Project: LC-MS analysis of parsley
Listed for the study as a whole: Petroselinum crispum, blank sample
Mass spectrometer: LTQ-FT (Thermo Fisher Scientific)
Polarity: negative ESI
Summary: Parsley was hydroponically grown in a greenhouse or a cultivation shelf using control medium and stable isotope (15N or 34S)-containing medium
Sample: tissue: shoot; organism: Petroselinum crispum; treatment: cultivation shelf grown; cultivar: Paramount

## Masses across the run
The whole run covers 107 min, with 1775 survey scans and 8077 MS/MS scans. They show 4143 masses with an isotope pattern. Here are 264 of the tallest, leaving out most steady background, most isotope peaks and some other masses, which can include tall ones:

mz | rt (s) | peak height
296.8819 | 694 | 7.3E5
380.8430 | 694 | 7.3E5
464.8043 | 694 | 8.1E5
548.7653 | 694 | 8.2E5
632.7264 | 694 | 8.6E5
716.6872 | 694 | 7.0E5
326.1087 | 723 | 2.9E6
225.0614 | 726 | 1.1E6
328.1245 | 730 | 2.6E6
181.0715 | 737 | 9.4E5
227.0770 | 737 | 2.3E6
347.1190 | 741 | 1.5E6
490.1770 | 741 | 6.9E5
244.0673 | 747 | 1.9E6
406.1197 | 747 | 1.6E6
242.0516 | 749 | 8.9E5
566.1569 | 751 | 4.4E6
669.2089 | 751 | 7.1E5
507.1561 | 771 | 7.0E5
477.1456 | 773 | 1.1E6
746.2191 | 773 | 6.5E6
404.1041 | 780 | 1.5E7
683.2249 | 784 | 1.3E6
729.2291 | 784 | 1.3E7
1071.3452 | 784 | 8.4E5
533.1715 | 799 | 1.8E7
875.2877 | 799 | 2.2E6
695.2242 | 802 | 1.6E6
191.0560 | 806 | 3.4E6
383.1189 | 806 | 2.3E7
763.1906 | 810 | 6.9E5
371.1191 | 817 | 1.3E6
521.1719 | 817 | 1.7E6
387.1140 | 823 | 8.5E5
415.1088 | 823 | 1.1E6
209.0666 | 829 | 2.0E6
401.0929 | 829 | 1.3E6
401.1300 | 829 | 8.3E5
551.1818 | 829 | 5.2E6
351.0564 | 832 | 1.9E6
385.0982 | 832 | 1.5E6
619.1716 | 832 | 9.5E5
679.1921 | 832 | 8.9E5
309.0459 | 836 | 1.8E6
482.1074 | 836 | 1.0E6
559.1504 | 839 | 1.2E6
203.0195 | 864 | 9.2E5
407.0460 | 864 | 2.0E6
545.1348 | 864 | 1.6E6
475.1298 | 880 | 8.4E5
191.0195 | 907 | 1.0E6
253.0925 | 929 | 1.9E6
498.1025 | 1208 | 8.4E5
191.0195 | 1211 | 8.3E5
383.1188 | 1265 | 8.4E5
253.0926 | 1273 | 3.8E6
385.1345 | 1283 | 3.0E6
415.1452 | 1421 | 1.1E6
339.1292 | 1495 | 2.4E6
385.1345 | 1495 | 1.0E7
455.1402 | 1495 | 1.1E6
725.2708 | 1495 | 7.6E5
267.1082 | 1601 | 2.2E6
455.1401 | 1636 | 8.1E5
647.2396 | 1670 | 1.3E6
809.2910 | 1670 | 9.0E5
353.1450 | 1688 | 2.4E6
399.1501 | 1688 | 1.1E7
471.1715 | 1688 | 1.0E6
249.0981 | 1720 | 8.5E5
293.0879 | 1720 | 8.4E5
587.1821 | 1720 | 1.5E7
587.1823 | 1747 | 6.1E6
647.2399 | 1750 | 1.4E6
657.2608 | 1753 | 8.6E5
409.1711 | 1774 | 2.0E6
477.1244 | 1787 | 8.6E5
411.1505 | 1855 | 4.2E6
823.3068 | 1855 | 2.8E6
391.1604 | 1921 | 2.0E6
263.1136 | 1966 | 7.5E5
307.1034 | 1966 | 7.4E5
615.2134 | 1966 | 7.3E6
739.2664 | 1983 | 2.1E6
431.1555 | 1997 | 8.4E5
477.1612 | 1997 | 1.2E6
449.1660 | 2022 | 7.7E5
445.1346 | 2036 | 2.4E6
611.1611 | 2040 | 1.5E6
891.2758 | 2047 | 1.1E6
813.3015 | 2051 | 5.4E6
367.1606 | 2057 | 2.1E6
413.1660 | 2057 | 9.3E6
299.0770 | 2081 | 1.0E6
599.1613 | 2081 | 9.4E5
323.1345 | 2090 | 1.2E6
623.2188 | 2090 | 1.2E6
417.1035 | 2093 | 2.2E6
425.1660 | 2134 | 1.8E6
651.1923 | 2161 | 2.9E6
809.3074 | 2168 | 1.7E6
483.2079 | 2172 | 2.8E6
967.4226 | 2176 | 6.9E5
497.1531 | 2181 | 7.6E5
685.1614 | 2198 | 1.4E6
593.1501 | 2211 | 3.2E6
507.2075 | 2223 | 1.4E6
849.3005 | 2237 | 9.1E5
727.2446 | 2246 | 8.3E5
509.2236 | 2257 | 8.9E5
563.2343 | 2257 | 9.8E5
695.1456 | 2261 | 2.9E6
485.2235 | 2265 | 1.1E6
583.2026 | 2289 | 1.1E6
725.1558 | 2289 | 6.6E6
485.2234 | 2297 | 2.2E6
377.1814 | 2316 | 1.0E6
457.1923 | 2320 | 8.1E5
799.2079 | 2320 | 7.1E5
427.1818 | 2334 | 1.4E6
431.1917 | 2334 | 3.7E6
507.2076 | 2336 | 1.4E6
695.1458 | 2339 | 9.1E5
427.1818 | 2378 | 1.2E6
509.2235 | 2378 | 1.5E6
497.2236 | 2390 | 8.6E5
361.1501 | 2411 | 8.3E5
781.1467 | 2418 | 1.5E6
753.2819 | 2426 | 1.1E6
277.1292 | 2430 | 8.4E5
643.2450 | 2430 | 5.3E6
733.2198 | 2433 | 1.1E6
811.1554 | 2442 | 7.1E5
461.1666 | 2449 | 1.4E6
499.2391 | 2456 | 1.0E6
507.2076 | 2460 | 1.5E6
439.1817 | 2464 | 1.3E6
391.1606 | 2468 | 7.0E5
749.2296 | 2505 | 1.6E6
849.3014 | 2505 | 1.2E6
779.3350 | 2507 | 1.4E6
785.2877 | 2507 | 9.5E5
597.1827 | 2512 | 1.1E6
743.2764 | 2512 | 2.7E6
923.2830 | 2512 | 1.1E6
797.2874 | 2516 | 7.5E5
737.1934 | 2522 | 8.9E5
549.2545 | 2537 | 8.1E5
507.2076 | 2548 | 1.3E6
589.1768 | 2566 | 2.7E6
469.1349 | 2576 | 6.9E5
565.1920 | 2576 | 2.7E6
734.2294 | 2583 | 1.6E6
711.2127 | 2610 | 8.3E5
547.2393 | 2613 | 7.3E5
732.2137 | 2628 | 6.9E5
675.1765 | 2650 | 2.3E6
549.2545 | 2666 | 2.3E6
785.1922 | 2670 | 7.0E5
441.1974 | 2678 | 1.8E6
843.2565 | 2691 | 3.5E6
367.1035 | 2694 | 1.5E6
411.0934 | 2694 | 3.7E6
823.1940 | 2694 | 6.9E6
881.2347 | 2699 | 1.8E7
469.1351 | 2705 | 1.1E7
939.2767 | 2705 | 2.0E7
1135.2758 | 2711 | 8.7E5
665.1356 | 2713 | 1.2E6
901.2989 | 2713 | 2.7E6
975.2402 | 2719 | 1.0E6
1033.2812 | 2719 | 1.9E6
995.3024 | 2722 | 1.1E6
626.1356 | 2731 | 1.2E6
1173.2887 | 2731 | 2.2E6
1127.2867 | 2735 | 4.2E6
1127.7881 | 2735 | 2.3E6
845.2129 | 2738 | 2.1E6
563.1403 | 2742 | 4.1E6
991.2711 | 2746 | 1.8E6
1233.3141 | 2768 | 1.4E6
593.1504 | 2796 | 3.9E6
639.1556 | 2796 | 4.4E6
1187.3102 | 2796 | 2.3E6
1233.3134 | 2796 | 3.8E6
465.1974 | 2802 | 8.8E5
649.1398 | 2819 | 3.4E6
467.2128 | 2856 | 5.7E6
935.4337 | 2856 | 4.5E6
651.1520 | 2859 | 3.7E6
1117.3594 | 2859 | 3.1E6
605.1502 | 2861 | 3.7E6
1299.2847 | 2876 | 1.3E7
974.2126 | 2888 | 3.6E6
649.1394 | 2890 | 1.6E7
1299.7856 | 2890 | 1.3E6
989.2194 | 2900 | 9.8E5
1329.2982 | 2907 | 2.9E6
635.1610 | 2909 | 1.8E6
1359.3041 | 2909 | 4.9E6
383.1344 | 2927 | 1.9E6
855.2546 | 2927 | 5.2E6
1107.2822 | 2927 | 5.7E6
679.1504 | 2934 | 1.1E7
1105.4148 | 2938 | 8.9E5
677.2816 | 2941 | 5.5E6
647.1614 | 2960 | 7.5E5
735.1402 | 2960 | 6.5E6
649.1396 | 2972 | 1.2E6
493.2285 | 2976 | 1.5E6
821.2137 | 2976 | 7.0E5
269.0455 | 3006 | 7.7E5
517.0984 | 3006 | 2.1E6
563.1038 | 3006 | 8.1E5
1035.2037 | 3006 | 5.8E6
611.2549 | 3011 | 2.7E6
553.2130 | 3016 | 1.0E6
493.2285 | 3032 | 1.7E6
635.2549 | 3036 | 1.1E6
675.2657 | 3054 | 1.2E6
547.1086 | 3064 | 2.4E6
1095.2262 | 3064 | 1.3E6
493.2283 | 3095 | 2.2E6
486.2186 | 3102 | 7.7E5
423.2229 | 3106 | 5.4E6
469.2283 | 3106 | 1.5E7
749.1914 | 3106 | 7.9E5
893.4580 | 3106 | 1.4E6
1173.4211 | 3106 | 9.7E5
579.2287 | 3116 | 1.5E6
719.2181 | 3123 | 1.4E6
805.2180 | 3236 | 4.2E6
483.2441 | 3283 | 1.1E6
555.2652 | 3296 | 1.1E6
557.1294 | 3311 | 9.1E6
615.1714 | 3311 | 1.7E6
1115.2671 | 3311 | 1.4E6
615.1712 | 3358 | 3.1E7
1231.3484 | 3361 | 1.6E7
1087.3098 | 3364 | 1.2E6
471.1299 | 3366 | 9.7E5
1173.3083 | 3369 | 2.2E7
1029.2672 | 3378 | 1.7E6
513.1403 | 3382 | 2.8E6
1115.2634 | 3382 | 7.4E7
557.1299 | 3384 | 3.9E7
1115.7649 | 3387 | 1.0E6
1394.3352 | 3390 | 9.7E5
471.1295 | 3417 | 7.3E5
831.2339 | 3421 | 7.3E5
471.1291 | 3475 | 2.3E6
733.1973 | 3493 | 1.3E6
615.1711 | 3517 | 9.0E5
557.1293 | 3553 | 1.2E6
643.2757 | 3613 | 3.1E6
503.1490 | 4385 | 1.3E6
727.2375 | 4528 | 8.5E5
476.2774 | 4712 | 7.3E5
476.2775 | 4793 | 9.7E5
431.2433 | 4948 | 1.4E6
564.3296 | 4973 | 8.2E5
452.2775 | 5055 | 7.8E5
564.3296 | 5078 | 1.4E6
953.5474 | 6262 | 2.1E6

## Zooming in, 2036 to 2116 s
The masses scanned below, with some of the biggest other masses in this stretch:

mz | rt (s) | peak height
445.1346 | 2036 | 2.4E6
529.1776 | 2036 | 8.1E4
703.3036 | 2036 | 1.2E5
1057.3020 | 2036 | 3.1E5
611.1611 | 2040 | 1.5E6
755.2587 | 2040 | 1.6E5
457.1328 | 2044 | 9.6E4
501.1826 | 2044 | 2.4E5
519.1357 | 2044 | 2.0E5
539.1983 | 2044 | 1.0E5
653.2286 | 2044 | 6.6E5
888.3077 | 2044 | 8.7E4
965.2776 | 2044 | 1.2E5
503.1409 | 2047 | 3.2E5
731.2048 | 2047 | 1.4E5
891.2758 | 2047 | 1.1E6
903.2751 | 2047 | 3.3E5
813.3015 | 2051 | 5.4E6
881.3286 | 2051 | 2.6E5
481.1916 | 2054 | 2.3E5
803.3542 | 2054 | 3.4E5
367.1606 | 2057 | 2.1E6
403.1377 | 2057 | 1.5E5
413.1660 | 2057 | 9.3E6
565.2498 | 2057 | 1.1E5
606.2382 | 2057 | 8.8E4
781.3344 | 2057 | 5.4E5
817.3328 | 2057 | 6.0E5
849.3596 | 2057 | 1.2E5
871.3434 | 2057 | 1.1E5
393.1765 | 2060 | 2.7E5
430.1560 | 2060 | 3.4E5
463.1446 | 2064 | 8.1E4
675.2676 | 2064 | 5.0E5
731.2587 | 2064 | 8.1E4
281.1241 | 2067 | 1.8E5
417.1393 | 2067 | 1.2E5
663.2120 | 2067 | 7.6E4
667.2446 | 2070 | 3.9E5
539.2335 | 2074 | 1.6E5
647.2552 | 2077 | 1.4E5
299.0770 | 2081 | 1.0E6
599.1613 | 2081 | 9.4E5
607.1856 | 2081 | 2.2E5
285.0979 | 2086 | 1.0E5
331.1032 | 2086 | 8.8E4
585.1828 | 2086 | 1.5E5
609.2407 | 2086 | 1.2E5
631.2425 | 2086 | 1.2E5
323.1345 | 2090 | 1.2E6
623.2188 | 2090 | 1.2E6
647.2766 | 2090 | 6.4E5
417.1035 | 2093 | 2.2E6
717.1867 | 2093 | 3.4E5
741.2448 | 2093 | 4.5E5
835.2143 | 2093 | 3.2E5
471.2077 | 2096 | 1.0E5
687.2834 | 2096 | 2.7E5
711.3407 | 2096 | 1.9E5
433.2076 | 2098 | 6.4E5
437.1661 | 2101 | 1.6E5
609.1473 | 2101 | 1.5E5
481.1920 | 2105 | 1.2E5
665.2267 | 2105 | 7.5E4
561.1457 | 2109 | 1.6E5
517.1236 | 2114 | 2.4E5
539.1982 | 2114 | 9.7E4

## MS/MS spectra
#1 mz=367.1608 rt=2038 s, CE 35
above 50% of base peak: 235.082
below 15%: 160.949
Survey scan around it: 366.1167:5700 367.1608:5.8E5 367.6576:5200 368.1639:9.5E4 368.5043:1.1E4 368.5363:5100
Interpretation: Ion formula probably C15H27O10-.
Assigned peaks: m/z 235.082 C9H15O7-

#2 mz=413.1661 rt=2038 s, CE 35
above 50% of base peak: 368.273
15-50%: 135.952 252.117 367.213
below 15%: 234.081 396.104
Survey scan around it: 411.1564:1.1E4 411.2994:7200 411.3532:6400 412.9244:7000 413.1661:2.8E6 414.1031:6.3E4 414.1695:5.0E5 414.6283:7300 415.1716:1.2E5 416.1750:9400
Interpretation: Comes out with scan 1, and together they fit one molecule, C15H28O10, as [M-H]- there and [M+HCOO]- here. That would make the ion C16H29O12-.

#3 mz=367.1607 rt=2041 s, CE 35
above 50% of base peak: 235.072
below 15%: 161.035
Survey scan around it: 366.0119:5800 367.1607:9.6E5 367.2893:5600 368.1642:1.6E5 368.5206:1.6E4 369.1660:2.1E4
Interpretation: The ion is C15H27O10-. This scan alone may not settle the call. Some main peaks are unassigned, so the spectrum may be mixed.

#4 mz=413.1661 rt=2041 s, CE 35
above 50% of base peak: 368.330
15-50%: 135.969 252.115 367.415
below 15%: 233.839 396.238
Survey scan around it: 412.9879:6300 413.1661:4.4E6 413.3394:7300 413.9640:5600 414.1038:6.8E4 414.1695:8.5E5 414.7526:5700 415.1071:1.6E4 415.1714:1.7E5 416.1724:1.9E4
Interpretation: Elutes with scan 1, and together they fit one molecule, C15H28O10, as [M-H]- there and [M+HCOO]- here. So this ion is probably C16H29O12-.

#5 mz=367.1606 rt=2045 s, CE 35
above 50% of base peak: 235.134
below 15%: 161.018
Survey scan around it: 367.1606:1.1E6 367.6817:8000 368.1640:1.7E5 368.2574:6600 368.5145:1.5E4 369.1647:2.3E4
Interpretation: The ion is C15H27O10-. This scan alone may not settle the call.
Candidates for C15H28O10 [M-H]-, with the chance of each: 0.07 2-Butanol O-[b-Apiofuranosyl-(1->6)-b-glucopyranoside], CCC(C)OC1OC(COC2OCC(O)(CO)C2O)C(O)C(O)C1O | 0.07 CC(C)COC1OC(COC2OCC(O)(CO)C2O)C(O)C(O)C1O | 0.86 other
Assigned peaks: m/z 235.134 C14H19O3-

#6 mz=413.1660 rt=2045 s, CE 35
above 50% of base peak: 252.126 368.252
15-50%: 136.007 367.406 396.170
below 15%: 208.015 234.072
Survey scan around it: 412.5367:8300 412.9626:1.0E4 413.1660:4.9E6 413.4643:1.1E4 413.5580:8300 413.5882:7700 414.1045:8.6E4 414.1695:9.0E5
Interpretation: Appears at about the same time as scan 1, and together they fit one molecule, C15H28O10, as [M-H]- there and [M+HCOO]- here. The ion is then C16H29O12-.

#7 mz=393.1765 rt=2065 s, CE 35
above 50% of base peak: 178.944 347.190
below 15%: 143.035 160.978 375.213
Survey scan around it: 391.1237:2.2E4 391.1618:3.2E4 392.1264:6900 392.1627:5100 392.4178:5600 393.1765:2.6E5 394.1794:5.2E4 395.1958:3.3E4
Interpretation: The ion is C17H29O10-. This scan alone may not settle the call. Some main peaks are unassigned, so the spectrum may be mixed.

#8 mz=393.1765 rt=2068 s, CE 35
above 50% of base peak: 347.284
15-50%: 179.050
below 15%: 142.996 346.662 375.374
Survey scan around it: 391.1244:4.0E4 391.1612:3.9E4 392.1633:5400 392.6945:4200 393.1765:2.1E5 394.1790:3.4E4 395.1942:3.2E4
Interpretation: The ion is C17H29O10-. This scan alone may not settle the call. Some main peaks are unassigned, so the spectrum may be mixed.

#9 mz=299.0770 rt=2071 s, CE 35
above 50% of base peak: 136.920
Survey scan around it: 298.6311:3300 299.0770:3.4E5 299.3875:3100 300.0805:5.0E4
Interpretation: Ion formula probably C13H15O8-. May be an in-source fragment. Some main peaks are unassigned, so the spectrum may be mixed.

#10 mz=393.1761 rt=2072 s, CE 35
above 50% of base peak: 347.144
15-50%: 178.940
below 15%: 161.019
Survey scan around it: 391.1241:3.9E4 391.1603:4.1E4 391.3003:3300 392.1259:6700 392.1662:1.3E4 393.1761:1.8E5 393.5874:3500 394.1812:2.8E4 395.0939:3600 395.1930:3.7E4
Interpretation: The ion is C17H29O10-. This scan alone may not settle the call. Some main peaks are unassigned, so the spectrum may be mixed.

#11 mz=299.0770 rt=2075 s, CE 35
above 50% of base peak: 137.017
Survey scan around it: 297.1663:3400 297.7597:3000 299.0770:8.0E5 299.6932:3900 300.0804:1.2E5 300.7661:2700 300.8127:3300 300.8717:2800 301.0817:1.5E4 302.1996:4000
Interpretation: Ion formula probably C13H15O8-. May be an in-source fragment. Some main peaks are unassigned, so the spectrum may be mixed.

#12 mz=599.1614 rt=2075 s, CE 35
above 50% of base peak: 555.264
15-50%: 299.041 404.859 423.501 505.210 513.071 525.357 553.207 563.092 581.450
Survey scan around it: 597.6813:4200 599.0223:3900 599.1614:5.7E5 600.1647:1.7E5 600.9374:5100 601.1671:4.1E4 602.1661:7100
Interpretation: Ion formula probably C26H31O16-. Some main peaks are unassigned, so the spectrum may be mixed.

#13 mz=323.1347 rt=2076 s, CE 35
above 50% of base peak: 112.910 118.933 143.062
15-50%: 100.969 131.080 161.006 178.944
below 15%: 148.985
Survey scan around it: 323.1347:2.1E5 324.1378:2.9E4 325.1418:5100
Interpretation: The ion is C13H23O9-. This scan alone may not settle the call. Some main peaks are unassigned, so the spectrum may be mixed.

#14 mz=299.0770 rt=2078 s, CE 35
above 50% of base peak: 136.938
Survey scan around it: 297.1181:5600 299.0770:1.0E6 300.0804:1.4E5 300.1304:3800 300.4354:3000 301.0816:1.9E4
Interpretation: The ion is C13H15O8-. This scan alone may not settle the call. Some main peaks are unassigned, so the spectrum may be mixed.

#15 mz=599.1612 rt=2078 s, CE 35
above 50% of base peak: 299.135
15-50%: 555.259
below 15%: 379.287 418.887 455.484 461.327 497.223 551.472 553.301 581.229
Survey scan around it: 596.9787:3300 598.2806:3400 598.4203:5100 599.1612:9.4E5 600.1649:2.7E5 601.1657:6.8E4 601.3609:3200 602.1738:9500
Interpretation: Ion formula probably C26H31O16-.
Assigned peaks: m/z 299.135 C11H23O9-

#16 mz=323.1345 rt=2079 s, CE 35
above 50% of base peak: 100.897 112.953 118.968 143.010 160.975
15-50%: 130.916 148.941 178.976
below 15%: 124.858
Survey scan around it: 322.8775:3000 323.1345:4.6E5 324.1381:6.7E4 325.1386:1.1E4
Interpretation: The ion is C13H23O9-. This scan alone may not settle the call. Some main peaks are unassigned, so the spectrum may be mixed.

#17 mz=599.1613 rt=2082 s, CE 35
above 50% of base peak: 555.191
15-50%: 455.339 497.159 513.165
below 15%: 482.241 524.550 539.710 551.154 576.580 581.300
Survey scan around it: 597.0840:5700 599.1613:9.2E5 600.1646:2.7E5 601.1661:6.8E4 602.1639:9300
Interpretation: Ion formula probably C26H31O16-. This scan alone may not settle the call. Some main peaks are unassigned, so the spectrum may be mixed.

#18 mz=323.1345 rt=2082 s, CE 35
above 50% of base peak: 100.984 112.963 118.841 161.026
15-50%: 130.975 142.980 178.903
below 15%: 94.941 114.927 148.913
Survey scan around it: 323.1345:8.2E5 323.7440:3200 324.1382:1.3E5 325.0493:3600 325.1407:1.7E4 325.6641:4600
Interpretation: The ion is C13H23O9-. This scan alone may not settle the call. Some main peaks are unassigned, so the spectrum may be mixed.

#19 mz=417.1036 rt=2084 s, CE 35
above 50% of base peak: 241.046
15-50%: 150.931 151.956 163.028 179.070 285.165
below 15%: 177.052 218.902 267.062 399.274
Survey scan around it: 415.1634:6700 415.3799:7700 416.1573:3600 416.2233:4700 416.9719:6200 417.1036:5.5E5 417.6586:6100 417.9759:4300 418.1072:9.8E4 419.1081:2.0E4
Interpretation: The ion is C17H21O12-. This scan alone may not settle the call. Some main peaks are unassigned, so the spectrum may be mixed.

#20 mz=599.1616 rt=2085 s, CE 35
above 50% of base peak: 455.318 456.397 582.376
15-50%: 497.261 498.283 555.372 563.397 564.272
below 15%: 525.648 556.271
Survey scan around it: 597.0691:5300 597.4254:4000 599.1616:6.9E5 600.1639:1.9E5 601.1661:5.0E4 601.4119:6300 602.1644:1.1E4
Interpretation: Ion formula probably C26H31O16-. Some main peaks are unassigned, so the spectrum may be mixed.

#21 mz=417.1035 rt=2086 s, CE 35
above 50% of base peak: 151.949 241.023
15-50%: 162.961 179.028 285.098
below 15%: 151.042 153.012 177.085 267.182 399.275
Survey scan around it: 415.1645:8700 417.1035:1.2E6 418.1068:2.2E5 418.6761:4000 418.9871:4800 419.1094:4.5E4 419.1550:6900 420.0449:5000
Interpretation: The ion is C17H21O12-. This scan alone may not settle the call. Some main peaks are unassigned, so the spectrum may be mixed.

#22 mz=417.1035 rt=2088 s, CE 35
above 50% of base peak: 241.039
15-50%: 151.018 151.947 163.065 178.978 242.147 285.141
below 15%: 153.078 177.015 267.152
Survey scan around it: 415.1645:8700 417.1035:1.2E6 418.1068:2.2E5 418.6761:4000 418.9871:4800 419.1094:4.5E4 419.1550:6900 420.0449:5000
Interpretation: The ion is C17H21O12-. This scan alone may not settle the call. Some main peaks are unassigned, so the spectrum may be mixed.

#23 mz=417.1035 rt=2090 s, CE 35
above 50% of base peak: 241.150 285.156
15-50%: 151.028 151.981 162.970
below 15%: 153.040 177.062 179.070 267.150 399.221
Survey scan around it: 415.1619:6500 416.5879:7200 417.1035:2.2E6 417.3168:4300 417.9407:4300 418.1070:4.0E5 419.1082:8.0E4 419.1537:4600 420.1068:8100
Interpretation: The ion is C17H21O12-. This scan alone may not settle the call. Some main peaks are unassigned, so the spectrum may be mixed.

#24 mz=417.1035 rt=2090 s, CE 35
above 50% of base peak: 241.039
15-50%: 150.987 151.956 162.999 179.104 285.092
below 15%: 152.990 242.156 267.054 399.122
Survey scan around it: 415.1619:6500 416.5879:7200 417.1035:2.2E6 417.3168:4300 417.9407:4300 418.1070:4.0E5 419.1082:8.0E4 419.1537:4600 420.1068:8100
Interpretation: The ion is C17H21O12-. This scan alone may not settle the call. Some main peaks are unassigned, so the spectrum may be mixed.

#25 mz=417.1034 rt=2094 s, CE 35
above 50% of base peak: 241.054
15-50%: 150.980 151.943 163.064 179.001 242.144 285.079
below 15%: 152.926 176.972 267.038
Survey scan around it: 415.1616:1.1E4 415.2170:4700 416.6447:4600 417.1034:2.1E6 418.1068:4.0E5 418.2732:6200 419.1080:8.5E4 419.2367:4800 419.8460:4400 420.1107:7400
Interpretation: The ion is C17H21O12-. This scan alone may not settle the call. Some main peaks are unassigned, so the spectrum may be mixed.

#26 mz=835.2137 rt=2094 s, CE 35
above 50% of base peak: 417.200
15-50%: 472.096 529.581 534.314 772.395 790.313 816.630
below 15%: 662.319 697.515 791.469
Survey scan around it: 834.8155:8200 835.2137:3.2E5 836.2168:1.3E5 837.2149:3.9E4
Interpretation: The ion is C34H43O24-. This ion alone may not settle the call. Some main peaks are unassigned, so the spectrum may be mixed.

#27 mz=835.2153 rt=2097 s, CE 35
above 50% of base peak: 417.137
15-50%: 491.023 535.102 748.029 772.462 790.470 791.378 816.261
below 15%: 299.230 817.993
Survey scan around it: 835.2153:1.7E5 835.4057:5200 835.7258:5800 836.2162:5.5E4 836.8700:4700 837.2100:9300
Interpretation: The ion is C34H43O24-. This ion alone may not settle the call. Some main peaks are unassigned, so the spectrum may be mixed.

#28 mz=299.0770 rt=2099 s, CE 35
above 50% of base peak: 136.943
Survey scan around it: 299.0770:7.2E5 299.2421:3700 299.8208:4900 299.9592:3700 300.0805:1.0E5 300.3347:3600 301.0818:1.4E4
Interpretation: The ion is C13H15O8-. This scan alone may not settle the call. Some main peaks are unassigned, so the spectrum may be mixed.

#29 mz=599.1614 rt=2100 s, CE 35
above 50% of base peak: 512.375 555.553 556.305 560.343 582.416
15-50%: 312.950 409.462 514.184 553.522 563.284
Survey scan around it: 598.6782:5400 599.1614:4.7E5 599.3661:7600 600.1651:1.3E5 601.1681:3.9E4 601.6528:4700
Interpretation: Ion formula probably C26H31O16-. Some main peaks are unassigned, so the spectrum may be mixed.

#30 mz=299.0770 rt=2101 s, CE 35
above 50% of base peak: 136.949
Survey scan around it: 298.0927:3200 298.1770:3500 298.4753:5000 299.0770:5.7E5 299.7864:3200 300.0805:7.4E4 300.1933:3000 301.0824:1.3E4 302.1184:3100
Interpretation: The ion is C13H15O8-. This scan alone may not settle the call. Some main peaks are unassigned, so the spectrum may be mixed.

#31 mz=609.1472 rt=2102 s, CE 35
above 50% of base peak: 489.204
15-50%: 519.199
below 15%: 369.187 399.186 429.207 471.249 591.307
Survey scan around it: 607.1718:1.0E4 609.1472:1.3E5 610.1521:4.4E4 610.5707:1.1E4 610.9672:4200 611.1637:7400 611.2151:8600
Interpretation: The ion is C27H29O16-. This scan alone may not settle the call. Some main peaks are unassigned, so the spectrum may be mixed.

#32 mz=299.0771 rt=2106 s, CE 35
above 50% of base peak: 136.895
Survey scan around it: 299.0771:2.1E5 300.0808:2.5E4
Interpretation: The ion is C13H15O8-. This scan alone may not settle the call. Some main peaks are unassigned, so the spectrum may be mixed.

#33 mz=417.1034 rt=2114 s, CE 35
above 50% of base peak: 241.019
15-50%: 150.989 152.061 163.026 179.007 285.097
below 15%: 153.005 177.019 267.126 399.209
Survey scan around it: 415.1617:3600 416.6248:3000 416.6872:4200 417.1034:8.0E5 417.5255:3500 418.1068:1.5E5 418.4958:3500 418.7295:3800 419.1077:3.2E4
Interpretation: The ion is C17H21O12-. This scan alone may not settle the call.

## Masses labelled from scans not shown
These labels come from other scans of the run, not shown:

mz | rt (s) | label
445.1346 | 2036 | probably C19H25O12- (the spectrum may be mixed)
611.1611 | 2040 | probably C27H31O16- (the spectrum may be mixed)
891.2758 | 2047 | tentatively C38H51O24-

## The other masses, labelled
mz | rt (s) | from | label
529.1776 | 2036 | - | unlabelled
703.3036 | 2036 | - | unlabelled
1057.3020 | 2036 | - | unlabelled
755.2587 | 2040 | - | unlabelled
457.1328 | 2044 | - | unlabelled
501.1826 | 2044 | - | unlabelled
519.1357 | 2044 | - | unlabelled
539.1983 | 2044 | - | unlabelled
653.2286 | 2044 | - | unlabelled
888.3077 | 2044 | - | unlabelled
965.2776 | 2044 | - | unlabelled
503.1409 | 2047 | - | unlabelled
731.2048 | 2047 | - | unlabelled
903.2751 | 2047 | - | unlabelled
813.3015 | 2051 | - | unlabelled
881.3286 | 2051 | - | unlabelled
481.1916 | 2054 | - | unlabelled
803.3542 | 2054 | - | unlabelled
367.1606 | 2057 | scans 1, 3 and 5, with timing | probably [M-H]- of the molecule that gives 413.1660 (tentatively C15H28O10)
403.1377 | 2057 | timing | probably [M+Cl]- of the molecule that gives 413.1660 (tentatively C15H28O10)
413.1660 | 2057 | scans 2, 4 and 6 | tentatively C16H29O12- (the spectrum may be mixed), which with 367.1606, 403.1377 and 430.1560 fits [M+HCOO]- of C15H28O10
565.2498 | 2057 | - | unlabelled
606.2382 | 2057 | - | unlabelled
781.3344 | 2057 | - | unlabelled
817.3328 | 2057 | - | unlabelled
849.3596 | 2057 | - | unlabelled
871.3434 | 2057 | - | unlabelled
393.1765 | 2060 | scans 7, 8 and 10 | probably C17H29O10- (the spectrum may be mixed)
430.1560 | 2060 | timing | probably [M+NO3]- of the molecule that gives 413.1660 (tentatively C15H28O10)
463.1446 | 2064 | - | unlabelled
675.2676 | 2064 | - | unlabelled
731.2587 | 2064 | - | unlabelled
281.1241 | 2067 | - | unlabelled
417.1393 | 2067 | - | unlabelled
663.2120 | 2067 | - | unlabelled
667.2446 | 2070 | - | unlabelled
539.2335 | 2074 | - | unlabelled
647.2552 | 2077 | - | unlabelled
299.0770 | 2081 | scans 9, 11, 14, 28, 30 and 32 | tentatively C13H15O8- (the spectrum may be mixed)
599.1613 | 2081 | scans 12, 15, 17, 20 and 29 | tentatively C26H31O16- (the spectrum may be mixed)
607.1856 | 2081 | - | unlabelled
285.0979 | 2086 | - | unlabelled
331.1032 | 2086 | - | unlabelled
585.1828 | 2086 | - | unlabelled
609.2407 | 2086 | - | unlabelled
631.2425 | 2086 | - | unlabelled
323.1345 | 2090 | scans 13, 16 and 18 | probably C13H23O9- (the spectrum may be mixed)
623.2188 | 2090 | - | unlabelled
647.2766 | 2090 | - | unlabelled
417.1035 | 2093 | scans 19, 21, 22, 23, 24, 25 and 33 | probably C17H21O12- (the spectrum may be mixed)
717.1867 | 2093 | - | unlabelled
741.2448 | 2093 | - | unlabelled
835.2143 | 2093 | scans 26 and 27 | probably C34H43O24- (the spectrum may be mixed)
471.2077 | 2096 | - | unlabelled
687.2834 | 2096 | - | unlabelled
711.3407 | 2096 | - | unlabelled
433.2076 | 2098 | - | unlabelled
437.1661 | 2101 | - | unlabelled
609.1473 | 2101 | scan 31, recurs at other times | probably C27H29O16- (the spectrum may be mixed) (perhaps background, or a peak's tail)
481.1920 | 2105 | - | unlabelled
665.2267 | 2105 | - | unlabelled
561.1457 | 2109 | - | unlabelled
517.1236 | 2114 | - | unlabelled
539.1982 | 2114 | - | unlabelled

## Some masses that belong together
- At 2057 s, 4 masses probably come from one molecule, C15H28O10: 413.1660 [M+HCOO]-, 367.1606 [M-H]-, 403.1377 [M+Cl]- and 430.1560 [M+NO3]-.